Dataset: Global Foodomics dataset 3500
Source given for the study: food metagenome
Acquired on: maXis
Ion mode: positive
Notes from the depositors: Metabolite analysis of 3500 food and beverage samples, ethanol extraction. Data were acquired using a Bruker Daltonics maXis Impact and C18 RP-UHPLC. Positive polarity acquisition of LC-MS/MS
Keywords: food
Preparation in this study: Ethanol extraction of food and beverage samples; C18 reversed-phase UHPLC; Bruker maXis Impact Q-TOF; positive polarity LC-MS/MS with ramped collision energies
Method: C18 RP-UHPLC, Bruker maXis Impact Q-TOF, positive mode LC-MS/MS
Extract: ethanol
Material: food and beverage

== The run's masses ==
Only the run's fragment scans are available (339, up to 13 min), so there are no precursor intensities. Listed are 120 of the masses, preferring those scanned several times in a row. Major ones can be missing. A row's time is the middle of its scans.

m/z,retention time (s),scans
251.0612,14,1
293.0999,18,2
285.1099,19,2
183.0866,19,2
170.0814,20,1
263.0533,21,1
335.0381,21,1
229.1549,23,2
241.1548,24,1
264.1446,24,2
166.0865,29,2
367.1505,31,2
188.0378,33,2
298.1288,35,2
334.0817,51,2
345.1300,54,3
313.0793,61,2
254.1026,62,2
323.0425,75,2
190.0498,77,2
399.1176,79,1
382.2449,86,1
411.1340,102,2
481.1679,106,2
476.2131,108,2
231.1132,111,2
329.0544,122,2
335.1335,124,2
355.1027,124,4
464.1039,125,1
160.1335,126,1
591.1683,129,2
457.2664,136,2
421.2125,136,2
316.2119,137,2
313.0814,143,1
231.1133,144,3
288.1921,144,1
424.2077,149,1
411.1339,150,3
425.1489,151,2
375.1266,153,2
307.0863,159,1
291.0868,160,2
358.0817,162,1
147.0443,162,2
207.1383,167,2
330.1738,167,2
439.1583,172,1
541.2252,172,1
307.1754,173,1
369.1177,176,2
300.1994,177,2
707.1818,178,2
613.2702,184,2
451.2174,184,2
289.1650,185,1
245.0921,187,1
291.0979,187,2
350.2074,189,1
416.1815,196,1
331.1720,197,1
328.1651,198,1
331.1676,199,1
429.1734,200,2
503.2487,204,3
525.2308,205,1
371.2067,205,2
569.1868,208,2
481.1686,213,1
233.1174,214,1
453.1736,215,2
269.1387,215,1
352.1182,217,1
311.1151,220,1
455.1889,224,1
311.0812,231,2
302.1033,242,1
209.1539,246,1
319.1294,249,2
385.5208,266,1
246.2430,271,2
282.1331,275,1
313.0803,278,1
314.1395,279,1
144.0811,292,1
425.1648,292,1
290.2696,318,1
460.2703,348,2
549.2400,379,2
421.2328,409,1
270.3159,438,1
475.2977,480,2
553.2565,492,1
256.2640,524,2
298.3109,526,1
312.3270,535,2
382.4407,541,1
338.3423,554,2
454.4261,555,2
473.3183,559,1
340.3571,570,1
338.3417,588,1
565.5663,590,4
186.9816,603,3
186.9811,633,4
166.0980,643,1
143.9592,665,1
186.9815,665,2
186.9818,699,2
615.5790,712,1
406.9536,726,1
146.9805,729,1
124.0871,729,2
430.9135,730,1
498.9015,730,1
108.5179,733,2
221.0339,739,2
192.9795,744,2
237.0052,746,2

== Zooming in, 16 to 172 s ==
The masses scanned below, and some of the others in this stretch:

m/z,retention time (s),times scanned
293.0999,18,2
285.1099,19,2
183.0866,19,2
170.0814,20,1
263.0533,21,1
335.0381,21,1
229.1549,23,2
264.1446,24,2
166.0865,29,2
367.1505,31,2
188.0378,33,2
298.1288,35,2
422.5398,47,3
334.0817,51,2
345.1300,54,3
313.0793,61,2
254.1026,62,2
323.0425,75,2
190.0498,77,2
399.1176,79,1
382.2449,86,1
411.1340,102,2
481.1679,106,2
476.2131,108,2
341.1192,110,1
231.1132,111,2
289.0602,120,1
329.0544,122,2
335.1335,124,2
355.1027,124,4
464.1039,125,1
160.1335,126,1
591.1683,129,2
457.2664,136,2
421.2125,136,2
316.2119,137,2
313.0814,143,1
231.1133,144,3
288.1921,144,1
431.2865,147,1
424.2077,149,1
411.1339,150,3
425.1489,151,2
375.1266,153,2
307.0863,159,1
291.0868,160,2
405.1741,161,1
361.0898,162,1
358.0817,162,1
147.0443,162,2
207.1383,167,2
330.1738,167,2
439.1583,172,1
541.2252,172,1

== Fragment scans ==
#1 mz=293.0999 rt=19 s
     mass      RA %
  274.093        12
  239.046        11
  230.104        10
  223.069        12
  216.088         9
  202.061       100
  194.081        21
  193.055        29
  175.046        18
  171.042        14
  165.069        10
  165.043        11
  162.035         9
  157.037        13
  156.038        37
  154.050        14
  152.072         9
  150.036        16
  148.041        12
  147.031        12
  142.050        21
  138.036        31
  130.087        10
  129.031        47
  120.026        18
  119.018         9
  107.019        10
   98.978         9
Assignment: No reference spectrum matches. Formula: undetermined. By mass alone: 154.050 C7H8NO3+, 142.050 C6H8NO3+, 130.087 C6H12NO2+.

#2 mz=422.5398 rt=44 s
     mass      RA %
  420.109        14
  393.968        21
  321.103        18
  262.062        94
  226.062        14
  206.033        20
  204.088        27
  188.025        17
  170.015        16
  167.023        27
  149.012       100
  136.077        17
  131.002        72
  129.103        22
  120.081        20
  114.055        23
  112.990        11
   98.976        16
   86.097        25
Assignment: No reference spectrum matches. Formula: undetermined. By mass alone: 129.103 C6H13N2O+, 120.081 C8H10N+, 114.055 C5H8NO2+, 86.097 C5H12N+. Possible markers: 120.081 (phenylalanine immonium), 86.097 (leucine or isoleucine immonium).

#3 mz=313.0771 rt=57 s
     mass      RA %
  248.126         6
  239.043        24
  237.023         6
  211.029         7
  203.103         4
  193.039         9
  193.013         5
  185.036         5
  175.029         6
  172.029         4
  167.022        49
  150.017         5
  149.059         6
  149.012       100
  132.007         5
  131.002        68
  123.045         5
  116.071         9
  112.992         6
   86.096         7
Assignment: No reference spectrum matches. Formula: undetermined. By mass alone: 116.071 C5H10NO2+, 86.096 C5H12N+.

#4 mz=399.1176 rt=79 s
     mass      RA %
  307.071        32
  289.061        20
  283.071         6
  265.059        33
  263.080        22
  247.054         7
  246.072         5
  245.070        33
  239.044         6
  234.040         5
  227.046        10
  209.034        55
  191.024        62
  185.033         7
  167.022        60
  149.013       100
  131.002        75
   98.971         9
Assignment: Reads as metal adduct ion.

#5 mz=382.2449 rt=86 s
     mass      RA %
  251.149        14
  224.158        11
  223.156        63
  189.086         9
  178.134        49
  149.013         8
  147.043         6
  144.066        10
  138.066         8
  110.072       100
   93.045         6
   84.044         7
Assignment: C18H32N5O4+; most likely C18H31N5O4 as [M+H]+. No structure assigned.
Peak formulas, by exact mass:
  84.044 C4H6NO+
  93.045 C5H5N2+
  110.072 C5H8N3+
  138.066 C6H8N3O+
  144.066 C6H10NO3+
  178.134 C10H16N3+
  223.156 C11H19N4O+
Candidates for C18H31N5O4 [M+H]+, with the chance of each:
  CC(C)CC(NC(=O)C(CC(C)C)NC(=O)C(N)Cc1cnc[nH]1)C(=O)O, p=16%
  CCC(C)C(NC(=O)C(CC(C)C)NC(=O)C(N)Cc1cnc[nH]1)C(=O)O, p=8%
  CCC(C)C(NC(=O)C(NC(=O)C(N)Cc1cnc[nH]1)C(C)CC)C(=O)O, p=8%
  CCC(C)C(NC(=O)C(N)Cc1cnc[nH]1)C(=O)NC(CC(C)C)C(=O)O, p=6%
  something else, p=62%

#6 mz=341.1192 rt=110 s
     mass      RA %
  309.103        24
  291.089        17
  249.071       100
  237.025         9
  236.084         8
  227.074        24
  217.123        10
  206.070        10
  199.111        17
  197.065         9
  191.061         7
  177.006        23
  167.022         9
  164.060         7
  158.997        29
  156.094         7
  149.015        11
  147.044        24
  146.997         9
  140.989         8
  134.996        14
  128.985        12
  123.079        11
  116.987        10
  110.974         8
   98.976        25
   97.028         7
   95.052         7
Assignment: Reads as calcium adduct ion (CaC17H21N2O3+).

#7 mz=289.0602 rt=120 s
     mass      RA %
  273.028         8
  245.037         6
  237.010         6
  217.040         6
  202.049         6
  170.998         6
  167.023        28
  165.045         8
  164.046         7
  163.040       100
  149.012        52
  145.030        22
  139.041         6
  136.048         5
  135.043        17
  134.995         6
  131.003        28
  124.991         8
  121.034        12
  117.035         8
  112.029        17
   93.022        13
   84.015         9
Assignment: Reads as calcium adduct ion (CaC10H17O7+).

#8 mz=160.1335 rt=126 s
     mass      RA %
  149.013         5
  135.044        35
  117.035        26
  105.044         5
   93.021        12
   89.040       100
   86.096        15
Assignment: Tentative composition C8H18NO2+. Much of the strong signal is not assigned to this ion.

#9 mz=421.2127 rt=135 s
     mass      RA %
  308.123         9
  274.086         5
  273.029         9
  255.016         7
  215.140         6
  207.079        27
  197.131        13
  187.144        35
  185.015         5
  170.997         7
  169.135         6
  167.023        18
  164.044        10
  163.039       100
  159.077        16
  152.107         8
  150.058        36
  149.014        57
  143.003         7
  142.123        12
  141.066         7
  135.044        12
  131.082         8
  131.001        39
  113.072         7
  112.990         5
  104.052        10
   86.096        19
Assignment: C17H33N4O6S+; most likely C17H32N4O6S as [M+H]+. No structure assigned. Class: Polypeptides.
Peak formulas, by exact mass:
  86.096 C5H12N+
  112.990 CH5O4S+
  113.072 C5H9N2O+
  131.082 C5H11N2O2+
  135.044 C8H7O2+
  141.066 C6H9N2O2+
  142.123 C8H16NO+
  150.058 C5H12NO2S+
  152.107 C9H14NO+
  159.077 C6H11N2O3+
  163.039 C9H7O3+
  215.140 C10H19N2O3+
  274.086 C10H16N3O4S+

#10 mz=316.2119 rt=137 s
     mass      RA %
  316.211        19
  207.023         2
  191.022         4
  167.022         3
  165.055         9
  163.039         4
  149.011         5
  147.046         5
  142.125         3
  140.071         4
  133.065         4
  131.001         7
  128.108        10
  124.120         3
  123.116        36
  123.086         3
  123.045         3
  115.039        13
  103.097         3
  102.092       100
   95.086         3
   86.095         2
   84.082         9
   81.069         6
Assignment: C16H30NO5+; most likely C16H29NO5 as [M+H]+. No structure assigned.
Peak formulas, by exact mass:
  84.082 C5H10N+
  102.092 C5H12NO+
  115.039 C5H7O3+
  123.116 C9H15+
  128.108 C7H14NO+
  133.065 C9H9O+
  165.055 C9H9O3+
  316.211 precursor
Candidates for C16H29NO5 [M+H]+, with the chance of each:
  COC(=O)CCC(=O)OCCN1C(C)(C)CC(O)CC1(C)C, p=21%
  COC(=O)CCC(=O)OC1CC(C)(C)N(CCO)C(C)(C)C1 (in silico), p=6%
  something else, p=73%

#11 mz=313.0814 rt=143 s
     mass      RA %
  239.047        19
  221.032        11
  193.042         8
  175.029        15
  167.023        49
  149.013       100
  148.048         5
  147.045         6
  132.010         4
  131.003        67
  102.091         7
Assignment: Reads as metal adduct ion.

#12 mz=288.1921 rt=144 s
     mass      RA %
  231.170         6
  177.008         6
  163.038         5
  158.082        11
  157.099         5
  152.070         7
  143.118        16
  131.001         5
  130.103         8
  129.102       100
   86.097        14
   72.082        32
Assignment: C13H26N3O4+; most likely C13H25N3O4 as [M+H]+. No structure assigned. Class: Carboxylic acids and derivatives.
Peak formulas, by exact mass:
  86.097 C5H12N+
  129.102 C6H13N2O+
  143.118 C7H15N2O+
  152.070 C8H10NO2+
  158.082 C7H12NO3+
  231.170 C11H23N2O3+ (loss of C2H3NO)
Candidates for C13H25N3O4 [M+H]+, with the chance of each:
  Gly-Val-Leu, CC(C)CC(NC(=O)C(NC(=O)CN)C(C)C)C(=O)O, p=32%
  Gly-Val-Ile, CCC(C)C(NC(=O)C(NC(=O)CN)C(C)C)C(=O)O, p=7%
  something else, p=61%

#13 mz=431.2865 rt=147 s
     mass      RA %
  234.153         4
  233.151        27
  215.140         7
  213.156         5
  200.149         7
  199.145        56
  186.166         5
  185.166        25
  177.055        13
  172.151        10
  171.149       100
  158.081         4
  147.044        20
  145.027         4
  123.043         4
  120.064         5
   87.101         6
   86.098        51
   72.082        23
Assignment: C20H39N4O6+; most likely C20H38N4O6 as [M+H]+. No structure assigned.
Peak formulas, by exact mass:
  147.044 C9H7O2+
  158.081 C7H12NO3+
  171.149 C9H19N2O+
  177.055 C10H9O3+
  185.166 C10H21N2O+
  199.145 C10H19N2O2+
  215.140 C10H19N2O3+
  233.151 C10H21N2O4+
Candidates for C20H38N4O6 [M+H]+, with the chance of each:
  CC(C)CC(NC(=O)C(NC(=O)C(N)C(C)C)C(C)C)C(=O)NC(C(=O)O)C(C)O (in silico), p=8%
  CCC(C)C(NC(=O)C(NC(=O)C(N)C(C)C)C(C)C)C(=O)NC(C(=O)O)C(C)O (in silico), p=5%
  something else, p=87%

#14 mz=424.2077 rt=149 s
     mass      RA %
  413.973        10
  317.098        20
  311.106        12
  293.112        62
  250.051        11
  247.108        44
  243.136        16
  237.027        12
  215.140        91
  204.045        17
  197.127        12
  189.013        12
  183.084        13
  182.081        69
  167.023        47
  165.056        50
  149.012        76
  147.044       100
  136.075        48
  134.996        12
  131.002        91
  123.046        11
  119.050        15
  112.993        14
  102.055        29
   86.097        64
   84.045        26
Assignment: [M+H]+ of C20H29N3O7; a weak lead is Ile-Glu-Tyr, CCC(C)C(N)C(=O)NC(CCC(=O)O)C(=O)NC(Cc1ccc(O)cc1)C(=O)O or something close to it. Class: Polypeptides. A better scan would help confirm this.
Peak formulas, by exact mass:
  84.045 C4H6NO+
  86.097 C5H12N+
  102.055 C4H8NO2+
  119.050 C8H7O+
  136.075 C8H10NO+
  147.044 C9H7O2+
  165.056 C9H9O3+
  215.140 C10H19N2O3+
  237.027 C10H7NO6+•
  243.136 C14H17N3O+•
  247.108 C13H15N2O3+
Candidates for C20H29N3O7 [M+H]+, with the chance of each:
  Ile-Glu-Tyr, CCC(C)C(N)C(=O)NC(CCC(=O)O)C(=O)NC(Cc1ccc(O)cc1)C(=O)O, p=15%
  Leu-Glu-Tyr, CC(C)CC(N)C(=O)NC(CCC(=O)O)C(=O)NC(Cc1ccc(O)cc1)C(=O)O, p=5%
  something else, p=80%

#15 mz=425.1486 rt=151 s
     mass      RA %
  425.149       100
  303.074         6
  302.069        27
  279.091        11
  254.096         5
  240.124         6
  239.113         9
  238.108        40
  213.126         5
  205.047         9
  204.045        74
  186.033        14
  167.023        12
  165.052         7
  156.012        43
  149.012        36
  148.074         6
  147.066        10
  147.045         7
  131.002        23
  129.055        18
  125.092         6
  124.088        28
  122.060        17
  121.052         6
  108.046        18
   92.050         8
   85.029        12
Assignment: C18H25N4O6S+; most likely C18H24N4O6S as [M+H]+. No structure assigned. Class: Benzene and substituted derivatives.
Peak formulas, by exact mass:
  85.029 C4H5O2+
  92.050 C6H6N+
  121.052 C5H5N4+
  122.060 C7H8NO+
  124.088 C6H10N3+
  129.055 C6H9O3+
  147.045 C9H7O2+
  156.012 C6H6NO2S+
  186.033 C6H8N3O2S+
  238.108 C12H16NO4+
  240.124 C12H18NO4+
  254.096 C11H16N3O2S+
  302.069 C12H16NO6S+
  425.149 precursor
Candidates for C18H24N4O6S [M+H]+, with the chance of each:
  Cc1cc(C)nc(NS(=O)(=O)c2ccc(NC3OC(C)C(O)C(O)C3O)cc2)n1 (in silico), p=22%
  something else, p=78%

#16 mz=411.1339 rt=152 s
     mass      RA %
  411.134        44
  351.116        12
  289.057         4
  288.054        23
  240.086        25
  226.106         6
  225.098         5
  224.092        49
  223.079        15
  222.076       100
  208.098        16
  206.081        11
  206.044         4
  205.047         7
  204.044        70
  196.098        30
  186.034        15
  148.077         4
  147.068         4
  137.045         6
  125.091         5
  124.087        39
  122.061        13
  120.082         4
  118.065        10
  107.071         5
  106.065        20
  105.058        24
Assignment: C17H23N4O6S+; most likely C17H22N4O6S as [M+H]+. No structure assigned.
Peak formulas, by exact mass:
  105.058 C7H7N+•
  106.065 C7H8N+
  118.065 C8H8N+
  122.061 C7H8NO+
  124.087 C6H10N3+
  137.045 C4H9O5+
  196.098 C10H14NO3+
  204.044 C6H10N3O3S+
  206.081 C11H12NO3+
  222.076 C11H12NO4+
  224.092 C11H14NO4+
  240.086 C9H12N4O4+•
  288.054 C11H14NO6S+
  411.134 precursor
Candidates for C17H22N4O6S [M+H]+, with the chance of each:
  Cc1cc(C)nc(NS(=O)(=O)c2ccc(NCC(=O)C(O)C(O)CO)cc2)n1 (in silico), p=11%
  something else, p=89%

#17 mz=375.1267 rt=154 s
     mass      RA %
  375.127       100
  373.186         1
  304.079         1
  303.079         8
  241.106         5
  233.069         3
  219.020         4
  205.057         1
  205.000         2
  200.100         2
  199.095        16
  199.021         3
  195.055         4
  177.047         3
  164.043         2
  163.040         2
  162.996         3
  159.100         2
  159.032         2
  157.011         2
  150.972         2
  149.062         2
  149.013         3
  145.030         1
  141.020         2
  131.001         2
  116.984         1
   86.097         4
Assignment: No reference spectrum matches. Formula: undetermined. Mass differences fit C6H8O6 to 199.095. By mass alone: 86.097 C5H12N+. Possible markers: 86.097 (leucine or isoleucine immonium).

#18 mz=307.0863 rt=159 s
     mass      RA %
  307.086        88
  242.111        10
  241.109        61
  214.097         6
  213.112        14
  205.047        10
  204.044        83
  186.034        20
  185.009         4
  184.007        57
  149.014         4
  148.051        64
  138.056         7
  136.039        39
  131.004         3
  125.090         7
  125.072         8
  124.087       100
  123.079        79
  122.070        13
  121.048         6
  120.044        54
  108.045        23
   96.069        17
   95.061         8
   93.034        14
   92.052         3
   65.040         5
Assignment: Likely Cc1cc(C)nc(NS(=O)(=O)c2ccc(NC=O)cc2)n1 (C13H14N4O3S, [M+H]+). Class: Benzene and substituted derivatives.
Peak formulas, by exact mass:
  93.034 C6H5O+
  95.061 C5H7N2+
  108.045 C6H6NO+
  120.044 C7H6NO+
  123.079 C6H9N3+•
  124.087 C6H10N3+
  125.072 C6H9N2O+
  136.039 C7H6NO2+
  138.056 C7H8NO2+
  148.051 C7H6N3O+
  184.007 C7H6NO3S+
  186.034 C6H8N3O2S+
  204.044 C6H10N3O3S+
  214.097 C12H12N3O+ (loss of CH3NO2S)
  241.109 C13H13N4O+ (loss of H2O2S)
  307.086 precursor
Candidates for C13H14N4O3S [M+H]+, with the chance of each:
  Cc1cc(C)nc(NS(=O)(=O)c2ccc(NC=O)cc2)n1, p=73%
  something else, p=27%

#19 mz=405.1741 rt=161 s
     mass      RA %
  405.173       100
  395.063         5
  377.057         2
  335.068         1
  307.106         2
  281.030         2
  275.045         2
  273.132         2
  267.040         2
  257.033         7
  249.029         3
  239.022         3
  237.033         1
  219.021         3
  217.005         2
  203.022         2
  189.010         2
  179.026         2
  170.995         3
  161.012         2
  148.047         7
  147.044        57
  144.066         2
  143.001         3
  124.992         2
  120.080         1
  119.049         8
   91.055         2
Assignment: Tentative composition C16H30NaO10+.
Peak formulas, by exact mass:
  119.049 C8H7O+
  147.044 C9H7O2+
  273.132 C11H22NaO6+
  405.173 precursor

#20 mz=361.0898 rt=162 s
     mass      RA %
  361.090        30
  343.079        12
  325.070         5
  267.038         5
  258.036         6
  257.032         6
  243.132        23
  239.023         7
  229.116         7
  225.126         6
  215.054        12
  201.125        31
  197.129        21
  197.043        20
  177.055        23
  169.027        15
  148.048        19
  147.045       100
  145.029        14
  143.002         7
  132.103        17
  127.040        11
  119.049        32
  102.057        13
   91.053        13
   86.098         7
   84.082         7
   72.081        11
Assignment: Tentatively O=C(C=Cc1ccc(O)cc1)OC1CC(O)(C(=O)O)CC(O)C1O (C16H18O8, [M+Na]+).
Peak formulas, by exact mass:
  119.049 C8H7O+
  127.040 C6H7O3+
  145.029 C9H5O2+
  147.045 C9H7O2+
  169.027 C9H6NaO2+
  177.055 C10H9O3+
  197.043 C7H10NaO5+
  215.054 C7H12NaO6+
  343.079 C16H16NaO7+ (loss of H2O)
  361.090 precursor
Candidates for C16H18O8 [M+Na]+, with the chance of each:
  O=C(C=Cc1ccc(O)cc1)OC1CC(O)(C(=O)O)CC(O)C1O, p=68%
  4-P-Coumaroylquinic acid, O=C(C=Cc1ccc(O)cc1)OC1C(O)CC(O)(C(=O)O)CC1O, p=4%
  something else, p=28%

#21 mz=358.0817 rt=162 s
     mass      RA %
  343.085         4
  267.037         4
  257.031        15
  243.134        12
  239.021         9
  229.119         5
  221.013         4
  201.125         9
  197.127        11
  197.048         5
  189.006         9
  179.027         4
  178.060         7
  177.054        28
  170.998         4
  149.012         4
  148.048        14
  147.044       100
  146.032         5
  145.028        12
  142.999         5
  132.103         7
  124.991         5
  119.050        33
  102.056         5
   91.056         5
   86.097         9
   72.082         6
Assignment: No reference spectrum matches. Formula: undetermined. By mass alone: 132.103 C6H14NO2+, 86.097 C5H12N+.

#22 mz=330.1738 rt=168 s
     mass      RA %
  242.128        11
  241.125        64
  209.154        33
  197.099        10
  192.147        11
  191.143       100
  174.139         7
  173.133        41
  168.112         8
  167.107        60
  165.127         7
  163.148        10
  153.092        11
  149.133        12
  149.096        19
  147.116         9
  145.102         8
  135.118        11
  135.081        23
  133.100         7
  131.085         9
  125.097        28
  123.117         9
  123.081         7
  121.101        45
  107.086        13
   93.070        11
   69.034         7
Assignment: Ion formula C16H28NO4S+; adduct and structure open.
Peak formulas, by exact mass:
  69.034 C4H5O+
  93.070 C7H9+
  107.086 C8H11+
  121.101 C9H13+
  123.081 C8H11O+
  123.117 C9H15+
  125.097 C8H13O+
  131.085 C10H11+
  135.081 C9H11O+
  135.118 C10H15+
  145.102 C11H13+
  147.116 C11H15+
  149.096 C10H13O+
  149.133 C11H17+
  153.092 C9H13O2+
  163.148 C12H19+
  165.127 C11H17O+
  167.107 C10H15O2+
  173.133 C13H17+
  191.143 C13H19O+
  209.154 C13H21O2+
  241.125 C13H21O2S+ (loss of C3H7NO2)

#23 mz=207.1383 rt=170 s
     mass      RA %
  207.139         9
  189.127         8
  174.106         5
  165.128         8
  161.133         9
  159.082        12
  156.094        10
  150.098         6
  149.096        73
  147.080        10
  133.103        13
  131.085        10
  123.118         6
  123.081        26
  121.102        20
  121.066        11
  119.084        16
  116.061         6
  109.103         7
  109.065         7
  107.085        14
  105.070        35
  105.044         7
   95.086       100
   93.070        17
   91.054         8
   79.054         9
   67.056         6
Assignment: C13H19O2+; most likely C13H18O2 as [M+H]+. No structure assigned.
Peak formulas, by exact mass:
  79.054 C6H7+
  91.054 C7H7+
  93.070 C7H9+
  95.086 C7H11+
  105.070 C8H9+
  107.085 C8H11+
  109.065 C7H9O+ (loss of C6H10O)
  121.066 C8H9O+ (loss of C5H10O)
  121.102 C9H13+ (loss of C4H6O2)
  123.081 C8H11O+ (loss of C5H8O)
  131.085 C10H11+ (loss of C3H8O2)
  147.080 C10H11O+ (loss of C3H8O)
  149.096 C10H13O+ (loss of C3H6O)
  156.094 C12H12+•
  159.082 C11H11O+
  161.133 C12H17+ (loss of CH2O2)
  165.128 C11H17O+ (loss of C2H2O)
  189.127 C13H17O+ (loss of H2O)
  207.139 precursor
Candidates for C13H18O2 [M+H]+, with the chance of each:
  4-Oxo-b-ionone, CC(=O)C=CC1=C(C)C(=O)CCC1(C)C, p=6%
  3,5,5-trimethyl-4-[(E)-3-oxobut-1-enyl]cyclohex-3-en-1-one, CC(=O)C=CC1=C(C)CC(=O)CC1(C)C, p=4%
  something else, p=90%

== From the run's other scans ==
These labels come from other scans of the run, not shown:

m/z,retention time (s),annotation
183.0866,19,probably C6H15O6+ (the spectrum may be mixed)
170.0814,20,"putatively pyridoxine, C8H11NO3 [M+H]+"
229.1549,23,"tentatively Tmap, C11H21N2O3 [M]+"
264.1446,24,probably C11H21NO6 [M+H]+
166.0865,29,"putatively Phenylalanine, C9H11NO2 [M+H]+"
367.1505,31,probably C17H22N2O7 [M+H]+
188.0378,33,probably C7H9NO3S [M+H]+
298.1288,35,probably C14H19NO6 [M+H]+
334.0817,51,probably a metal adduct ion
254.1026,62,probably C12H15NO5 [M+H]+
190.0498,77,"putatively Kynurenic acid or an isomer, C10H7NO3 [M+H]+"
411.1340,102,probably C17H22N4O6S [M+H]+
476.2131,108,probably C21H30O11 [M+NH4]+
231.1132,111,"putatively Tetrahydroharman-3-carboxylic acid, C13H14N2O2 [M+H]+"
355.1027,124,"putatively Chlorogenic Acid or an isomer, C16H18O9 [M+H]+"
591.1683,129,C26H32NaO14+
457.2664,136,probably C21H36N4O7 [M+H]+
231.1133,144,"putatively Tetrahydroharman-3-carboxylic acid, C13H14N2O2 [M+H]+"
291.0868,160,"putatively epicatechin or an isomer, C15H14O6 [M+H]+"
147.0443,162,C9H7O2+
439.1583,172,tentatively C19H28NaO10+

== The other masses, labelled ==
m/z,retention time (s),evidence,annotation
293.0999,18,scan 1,unknown
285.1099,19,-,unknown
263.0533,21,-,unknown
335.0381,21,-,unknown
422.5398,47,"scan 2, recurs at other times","unknown (perhaps background, or a peak's tail)"
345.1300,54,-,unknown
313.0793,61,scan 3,unknown
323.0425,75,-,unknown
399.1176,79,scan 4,probably a metal adduct ion
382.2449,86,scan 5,probably C18H31N5O4 [M+H]+
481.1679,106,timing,probably [M+Na]+ of the molecule that gives 476.2131 (C21H30O11)
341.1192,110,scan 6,probably a calcium adduct ion
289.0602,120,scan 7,probably a calcium adduct ion
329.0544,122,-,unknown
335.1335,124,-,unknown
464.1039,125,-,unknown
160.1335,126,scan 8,tentatively C8H18NO2+ (the spectrum may be mixed)
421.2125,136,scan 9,probably C17H32N4O6S [M+H]+
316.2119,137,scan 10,probably C16H29NO5 [M+H]+
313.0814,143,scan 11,probably a metal adduct ion
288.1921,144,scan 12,probably C13H25N3O4 [M+H]+
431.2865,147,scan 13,probably C20H38N4O6 [M+H]+
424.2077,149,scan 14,"tentatively Ile-Glu-Tyr or an isomer, C20H29N3O7 [M+H]+"
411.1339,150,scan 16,probably C17H22N4O6S [M+H]+
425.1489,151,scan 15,probably C18H24N4O6S [M+H]+
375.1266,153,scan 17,unknown
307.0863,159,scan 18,"likely Cc1cc(C)nc(NS(=O)(=O)c2ccc(NC=O)cc2)n1, C13H14N4O3S [M+H]+"
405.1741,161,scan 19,tentatively C16H30NaO10+
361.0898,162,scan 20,"tentatively O=C(C=Cc1ccc(O)cc1)OC1CC(O)(C(=O)O)CC(O)C1O, C16H18O8 [M+Na]+"
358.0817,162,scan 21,unknown
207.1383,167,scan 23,probably C13H18O2 [M+H]+
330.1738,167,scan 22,C16H28NO4S+
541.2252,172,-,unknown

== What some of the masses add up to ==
- At 108 s, 2 masses probably come from one molecule, C21H30O11: 476.2131 [M+NH4]+ and 481.1679 [M+Na]+.